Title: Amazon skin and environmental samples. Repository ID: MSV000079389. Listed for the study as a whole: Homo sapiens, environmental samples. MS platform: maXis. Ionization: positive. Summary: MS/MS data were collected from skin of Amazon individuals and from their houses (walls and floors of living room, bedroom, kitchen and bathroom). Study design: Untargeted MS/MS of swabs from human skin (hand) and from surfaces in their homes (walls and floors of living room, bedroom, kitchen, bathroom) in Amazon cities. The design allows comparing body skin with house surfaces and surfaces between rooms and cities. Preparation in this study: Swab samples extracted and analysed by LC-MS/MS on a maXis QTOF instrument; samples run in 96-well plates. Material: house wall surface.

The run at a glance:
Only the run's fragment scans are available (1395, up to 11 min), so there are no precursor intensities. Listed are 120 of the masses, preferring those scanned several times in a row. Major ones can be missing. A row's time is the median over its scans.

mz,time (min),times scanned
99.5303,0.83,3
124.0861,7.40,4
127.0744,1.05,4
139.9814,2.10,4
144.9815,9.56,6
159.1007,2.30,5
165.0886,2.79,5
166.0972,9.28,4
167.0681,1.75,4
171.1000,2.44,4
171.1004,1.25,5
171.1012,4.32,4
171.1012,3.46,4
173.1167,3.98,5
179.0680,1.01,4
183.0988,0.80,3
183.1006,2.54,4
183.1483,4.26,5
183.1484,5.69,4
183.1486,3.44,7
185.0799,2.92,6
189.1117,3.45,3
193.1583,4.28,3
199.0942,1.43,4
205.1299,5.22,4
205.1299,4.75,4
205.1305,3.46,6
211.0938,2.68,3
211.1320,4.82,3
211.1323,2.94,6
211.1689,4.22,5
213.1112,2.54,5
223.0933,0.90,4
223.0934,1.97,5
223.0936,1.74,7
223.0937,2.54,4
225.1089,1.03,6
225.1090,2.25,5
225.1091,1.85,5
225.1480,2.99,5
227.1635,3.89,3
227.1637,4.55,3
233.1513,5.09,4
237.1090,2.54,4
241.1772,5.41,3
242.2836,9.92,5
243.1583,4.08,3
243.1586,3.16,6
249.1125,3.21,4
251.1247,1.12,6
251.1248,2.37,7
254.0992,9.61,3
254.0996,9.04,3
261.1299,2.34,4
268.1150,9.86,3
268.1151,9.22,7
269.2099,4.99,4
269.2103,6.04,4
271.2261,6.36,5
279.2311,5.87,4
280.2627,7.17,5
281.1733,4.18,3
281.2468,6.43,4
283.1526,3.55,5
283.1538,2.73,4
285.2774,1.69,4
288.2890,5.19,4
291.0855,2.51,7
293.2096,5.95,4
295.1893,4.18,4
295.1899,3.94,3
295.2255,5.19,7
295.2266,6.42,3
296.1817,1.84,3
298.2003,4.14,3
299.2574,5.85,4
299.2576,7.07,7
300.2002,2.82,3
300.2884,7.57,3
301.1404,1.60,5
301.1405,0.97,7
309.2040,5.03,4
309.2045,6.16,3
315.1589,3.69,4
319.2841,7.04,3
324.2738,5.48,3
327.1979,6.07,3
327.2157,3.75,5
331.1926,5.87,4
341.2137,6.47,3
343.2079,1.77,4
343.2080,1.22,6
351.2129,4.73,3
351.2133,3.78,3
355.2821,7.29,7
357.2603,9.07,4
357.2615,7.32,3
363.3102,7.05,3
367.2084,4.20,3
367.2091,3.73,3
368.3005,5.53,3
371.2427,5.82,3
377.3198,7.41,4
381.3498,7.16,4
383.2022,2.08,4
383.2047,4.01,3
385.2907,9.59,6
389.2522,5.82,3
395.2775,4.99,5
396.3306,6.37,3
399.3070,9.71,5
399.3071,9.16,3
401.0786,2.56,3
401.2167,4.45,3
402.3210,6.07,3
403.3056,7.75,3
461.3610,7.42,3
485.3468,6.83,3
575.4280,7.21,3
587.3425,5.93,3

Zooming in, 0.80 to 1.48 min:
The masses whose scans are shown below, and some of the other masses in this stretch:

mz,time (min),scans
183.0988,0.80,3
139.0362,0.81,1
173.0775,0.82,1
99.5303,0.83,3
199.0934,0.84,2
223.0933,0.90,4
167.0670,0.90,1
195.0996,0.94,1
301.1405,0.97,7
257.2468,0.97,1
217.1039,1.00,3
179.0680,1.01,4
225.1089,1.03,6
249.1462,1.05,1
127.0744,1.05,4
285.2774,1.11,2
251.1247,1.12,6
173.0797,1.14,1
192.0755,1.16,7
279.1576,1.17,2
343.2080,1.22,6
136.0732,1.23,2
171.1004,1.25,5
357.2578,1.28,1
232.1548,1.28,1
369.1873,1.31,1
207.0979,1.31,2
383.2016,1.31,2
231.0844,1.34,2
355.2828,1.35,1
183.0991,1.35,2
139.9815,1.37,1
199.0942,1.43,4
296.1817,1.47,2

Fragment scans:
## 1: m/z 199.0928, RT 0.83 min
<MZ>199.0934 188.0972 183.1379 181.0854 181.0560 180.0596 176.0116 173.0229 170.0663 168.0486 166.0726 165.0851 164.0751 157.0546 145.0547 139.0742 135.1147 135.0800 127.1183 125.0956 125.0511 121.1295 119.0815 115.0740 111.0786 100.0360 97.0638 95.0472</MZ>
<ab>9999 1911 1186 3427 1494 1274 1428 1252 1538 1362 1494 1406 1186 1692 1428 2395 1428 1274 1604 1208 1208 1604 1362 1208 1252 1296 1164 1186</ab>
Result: Low-mass fragments fit 119.0815 C4H11N2O2+.

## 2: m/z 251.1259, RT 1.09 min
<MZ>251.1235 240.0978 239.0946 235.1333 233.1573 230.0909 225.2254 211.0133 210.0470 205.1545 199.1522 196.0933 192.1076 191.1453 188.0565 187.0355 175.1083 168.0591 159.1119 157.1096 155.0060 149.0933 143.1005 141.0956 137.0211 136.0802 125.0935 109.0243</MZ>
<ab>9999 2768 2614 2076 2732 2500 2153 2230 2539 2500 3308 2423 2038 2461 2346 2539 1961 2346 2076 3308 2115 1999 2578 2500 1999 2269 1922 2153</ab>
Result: Ion formula probably C12H20NaO4+. This scan alone may not settle the call. Much of the strong signal is not assigned to this ion.

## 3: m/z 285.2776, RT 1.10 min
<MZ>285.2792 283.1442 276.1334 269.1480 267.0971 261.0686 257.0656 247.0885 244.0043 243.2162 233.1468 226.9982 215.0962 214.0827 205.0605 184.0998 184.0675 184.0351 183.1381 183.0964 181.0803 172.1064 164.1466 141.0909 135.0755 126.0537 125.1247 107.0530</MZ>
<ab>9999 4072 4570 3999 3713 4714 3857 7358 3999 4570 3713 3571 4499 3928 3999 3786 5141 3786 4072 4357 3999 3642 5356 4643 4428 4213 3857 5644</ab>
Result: Ion formula probably C18H37O2+. This scan alone may not settle the call. Much of the strong signal is not assigned to this ion.

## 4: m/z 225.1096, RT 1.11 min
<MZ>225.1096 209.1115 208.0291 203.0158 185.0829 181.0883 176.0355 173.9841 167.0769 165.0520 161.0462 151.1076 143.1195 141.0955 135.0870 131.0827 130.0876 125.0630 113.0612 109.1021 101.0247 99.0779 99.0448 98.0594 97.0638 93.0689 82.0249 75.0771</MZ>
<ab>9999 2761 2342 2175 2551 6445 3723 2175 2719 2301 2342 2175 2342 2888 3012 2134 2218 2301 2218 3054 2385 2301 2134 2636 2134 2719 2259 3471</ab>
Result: Ion formula probably C10H18NaO4+. The call may need more than this one scan. Much of the strong signal is not assigned to this ion.

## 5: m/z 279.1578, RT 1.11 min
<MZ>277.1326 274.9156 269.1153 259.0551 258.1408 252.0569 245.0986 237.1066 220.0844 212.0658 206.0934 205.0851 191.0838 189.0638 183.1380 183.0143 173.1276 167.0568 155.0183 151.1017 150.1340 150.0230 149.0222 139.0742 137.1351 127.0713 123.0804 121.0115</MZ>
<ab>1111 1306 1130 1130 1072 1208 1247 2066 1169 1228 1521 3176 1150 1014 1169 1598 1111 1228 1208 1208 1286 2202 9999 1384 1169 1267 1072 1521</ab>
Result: Ion formula C16H23O4+; adduct and structure open. This scan alone may not settle the call. Much of the strong signal is not assigned to this ion.

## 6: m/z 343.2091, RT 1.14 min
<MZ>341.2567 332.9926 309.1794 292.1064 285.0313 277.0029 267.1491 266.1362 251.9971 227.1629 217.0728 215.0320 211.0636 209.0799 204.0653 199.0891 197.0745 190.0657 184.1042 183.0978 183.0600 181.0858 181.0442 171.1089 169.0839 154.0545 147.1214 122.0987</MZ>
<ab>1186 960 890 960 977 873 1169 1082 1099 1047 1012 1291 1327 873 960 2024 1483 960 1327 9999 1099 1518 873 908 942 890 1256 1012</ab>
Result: Ion formula probably C16H32NaO6+. Much of the strong signal is not assigned to this ion.

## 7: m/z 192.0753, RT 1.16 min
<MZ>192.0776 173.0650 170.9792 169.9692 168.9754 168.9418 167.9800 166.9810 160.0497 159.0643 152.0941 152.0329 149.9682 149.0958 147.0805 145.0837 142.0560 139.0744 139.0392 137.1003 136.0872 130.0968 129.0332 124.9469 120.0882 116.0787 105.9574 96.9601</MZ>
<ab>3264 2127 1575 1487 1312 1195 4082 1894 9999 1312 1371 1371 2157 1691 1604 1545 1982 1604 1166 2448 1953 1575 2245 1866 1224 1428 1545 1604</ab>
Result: Losses from the precursor: CH4O to 160.0497. Low-mass fragments fit 130.0968 C5H12N3O+.

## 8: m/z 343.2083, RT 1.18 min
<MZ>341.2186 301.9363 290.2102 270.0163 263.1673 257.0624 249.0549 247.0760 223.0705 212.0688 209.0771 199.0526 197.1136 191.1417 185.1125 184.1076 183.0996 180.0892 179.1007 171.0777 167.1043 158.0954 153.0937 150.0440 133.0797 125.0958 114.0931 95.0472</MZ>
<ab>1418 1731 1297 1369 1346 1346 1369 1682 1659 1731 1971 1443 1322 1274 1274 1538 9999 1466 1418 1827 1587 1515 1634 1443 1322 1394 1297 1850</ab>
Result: Ion formula probably C16H32NaO6+. This scan alone may not settle the call. Much of the strong signal is not assigned to this ion.

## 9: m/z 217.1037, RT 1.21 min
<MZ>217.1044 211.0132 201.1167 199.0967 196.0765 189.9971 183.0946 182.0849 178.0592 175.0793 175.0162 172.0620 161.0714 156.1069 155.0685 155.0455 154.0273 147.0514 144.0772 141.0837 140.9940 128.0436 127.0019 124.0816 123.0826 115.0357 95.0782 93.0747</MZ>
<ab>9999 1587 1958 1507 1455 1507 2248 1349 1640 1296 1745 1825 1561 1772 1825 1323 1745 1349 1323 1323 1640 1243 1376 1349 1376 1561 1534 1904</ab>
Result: No confident match or formula.

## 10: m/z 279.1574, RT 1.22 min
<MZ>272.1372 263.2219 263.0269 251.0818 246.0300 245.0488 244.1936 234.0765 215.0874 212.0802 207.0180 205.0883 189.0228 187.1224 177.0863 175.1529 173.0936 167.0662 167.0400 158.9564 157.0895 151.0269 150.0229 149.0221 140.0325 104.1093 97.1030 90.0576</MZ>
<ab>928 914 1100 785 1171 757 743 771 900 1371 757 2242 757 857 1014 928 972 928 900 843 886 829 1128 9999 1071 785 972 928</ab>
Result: Ion formula probably C14H24NaO4+.

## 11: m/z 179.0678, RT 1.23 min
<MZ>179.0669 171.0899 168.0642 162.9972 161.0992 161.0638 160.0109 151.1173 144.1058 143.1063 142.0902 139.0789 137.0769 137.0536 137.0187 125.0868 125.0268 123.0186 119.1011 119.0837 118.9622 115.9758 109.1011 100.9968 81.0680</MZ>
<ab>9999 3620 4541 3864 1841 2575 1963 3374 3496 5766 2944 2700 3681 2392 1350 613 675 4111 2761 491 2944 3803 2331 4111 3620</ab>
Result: Low-mass fragments fit 123.0186 C5H3N2O2+.

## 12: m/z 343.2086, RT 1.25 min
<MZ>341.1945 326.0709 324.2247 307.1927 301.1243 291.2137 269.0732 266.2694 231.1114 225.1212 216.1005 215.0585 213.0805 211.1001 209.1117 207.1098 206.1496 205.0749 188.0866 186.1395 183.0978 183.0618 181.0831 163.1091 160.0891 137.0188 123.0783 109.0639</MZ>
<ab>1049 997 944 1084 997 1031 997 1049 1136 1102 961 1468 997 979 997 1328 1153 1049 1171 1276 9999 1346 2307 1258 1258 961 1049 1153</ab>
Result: Ion formula probably C16H32NaO6+. This scan alone may not settle the call.

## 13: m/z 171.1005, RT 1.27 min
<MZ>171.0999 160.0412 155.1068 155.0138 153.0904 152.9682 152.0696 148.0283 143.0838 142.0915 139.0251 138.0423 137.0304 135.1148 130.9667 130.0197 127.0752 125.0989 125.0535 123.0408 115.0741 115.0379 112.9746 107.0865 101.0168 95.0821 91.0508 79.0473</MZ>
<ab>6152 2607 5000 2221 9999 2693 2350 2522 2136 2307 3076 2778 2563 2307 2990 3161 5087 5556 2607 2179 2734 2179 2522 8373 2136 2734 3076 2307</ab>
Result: Losses from the precursor: H2O to 153.0904, C4H8 to 115.0379.

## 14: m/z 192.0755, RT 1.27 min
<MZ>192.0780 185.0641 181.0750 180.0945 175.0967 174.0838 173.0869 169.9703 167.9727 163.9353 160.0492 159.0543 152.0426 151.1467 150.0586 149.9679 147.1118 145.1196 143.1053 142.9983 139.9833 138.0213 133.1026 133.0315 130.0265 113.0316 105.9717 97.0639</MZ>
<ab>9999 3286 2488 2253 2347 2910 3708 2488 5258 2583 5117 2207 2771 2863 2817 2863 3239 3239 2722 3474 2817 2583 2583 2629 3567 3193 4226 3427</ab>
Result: Losses from the precursor: CH4O to 160.0492.

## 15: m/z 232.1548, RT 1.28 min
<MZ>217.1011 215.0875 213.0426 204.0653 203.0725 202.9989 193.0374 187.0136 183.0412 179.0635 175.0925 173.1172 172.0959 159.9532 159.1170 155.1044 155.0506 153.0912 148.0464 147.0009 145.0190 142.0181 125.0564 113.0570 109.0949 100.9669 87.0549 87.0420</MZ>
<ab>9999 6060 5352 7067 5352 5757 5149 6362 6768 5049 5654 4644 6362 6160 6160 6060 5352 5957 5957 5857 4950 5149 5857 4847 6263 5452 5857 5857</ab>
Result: Ion formula probably C11H22NO4+. Much of the strong signal is not assigned to this ion.

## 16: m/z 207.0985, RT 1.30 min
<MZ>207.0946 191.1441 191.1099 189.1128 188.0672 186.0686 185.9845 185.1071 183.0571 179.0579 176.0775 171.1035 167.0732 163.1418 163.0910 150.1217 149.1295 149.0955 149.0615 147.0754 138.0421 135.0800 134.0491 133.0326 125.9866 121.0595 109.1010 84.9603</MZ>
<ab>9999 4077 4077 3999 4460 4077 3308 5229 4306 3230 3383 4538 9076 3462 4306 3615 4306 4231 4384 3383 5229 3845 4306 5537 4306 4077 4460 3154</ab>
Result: Low-mass fragments fit 147.0754 C5H11N2O3+, 109.1010 C8H13+.

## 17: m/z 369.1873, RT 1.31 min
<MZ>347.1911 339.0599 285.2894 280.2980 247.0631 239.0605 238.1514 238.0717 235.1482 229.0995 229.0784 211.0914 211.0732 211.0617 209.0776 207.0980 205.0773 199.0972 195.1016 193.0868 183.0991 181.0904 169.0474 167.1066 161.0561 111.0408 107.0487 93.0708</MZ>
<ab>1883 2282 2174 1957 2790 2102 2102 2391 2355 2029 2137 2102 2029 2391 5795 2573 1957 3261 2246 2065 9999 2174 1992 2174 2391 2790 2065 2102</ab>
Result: Low-mass fragments fit 93.0708 C7H9+.

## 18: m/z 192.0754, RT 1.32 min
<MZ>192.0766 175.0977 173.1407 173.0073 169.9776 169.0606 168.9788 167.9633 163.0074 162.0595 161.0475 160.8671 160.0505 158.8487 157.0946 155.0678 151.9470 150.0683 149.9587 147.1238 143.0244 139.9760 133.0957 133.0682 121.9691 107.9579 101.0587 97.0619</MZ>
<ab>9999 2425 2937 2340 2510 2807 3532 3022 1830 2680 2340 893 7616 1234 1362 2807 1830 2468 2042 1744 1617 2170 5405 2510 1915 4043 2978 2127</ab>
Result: Not annotated.

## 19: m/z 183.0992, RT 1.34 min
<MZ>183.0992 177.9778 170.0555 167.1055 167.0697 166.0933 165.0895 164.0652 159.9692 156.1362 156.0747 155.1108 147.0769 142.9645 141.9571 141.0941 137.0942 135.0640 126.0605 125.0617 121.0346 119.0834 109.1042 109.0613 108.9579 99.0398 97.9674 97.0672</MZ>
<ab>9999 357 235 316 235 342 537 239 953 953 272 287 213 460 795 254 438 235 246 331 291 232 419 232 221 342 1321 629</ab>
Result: Ion formula probably C6H11N6O+. This scan alone may not settle the call.

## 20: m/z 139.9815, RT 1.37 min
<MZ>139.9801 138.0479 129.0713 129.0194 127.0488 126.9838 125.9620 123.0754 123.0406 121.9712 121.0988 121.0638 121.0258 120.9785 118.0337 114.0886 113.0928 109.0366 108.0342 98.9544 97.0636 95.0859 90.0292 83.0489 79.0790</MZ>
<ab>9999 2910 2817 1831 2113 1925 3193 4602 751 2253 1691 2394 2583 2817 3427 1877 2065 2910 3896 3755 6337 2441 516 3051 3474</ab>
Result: Losses from the precursor: H2O to 121.9712.

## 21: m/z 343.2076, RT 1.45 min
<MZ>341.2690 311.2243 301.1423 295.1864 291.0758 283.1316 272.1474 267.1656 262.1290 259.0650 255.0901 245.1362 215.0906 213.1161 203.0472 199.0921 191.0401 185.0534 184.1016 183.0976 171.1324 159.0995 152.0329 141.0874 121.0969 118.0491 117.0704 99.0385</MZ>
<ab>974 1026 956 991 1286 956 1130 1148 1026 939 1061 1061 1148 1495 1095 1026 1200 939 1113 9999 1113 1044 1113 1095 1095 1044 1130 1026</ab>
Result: Ion formula probably C16H32NaO6+. This scan alone may not settle the call. Much of the strong signal is not assigned to this ion.

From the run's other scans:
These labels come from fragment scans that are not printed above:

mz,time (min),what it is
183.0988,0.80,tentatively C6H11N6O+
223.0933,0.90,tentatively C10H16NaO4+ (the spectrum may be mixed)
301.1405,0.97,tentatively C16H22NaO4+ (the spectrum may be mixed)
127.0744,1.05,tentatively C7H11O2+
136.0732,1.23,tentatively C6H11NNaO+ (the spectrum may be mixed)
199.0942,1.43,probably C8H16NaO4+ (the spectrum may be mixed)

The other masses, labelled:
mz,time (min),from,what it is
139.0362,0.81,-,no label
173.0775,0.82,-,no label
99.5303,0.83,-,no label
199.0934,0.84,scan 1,no label
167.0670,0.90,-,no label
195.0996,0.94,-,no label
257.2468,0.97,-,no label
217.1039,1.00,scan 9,no label
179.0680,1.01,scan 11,no label
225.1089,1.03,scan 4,tentatively C10H18NaO4+ (the spectrum may be mixed)
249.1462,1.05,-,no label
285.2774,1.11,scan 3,tentatively C18H37O2+ (the spectrum may be mixed)
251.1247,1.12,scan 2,tentatively C12H20NaO4+ (the spectrum may be mixed)
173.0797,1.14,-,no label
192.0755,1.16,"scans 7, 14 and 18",no label
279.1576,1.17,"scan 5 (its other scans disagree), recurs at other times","probably C16H23O4+ (the spectrum may be mixed) (perhaps background, or a peak's tail)"
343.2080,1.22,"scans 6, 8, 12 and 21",tentatively C16H32NaO6+ (the spectrum may be mixed)
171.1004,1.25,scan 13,no label
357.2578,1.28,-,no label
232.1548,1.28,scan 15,tentatively C11H22NO4+ (the spectrum may be mixed)
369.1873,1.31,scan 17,no label
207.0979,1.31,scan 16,no label
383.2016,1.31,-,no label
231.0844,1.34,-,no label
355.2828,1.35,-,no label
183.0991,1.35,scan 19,tentatively C6H11N6O+
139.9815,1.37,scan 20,no label
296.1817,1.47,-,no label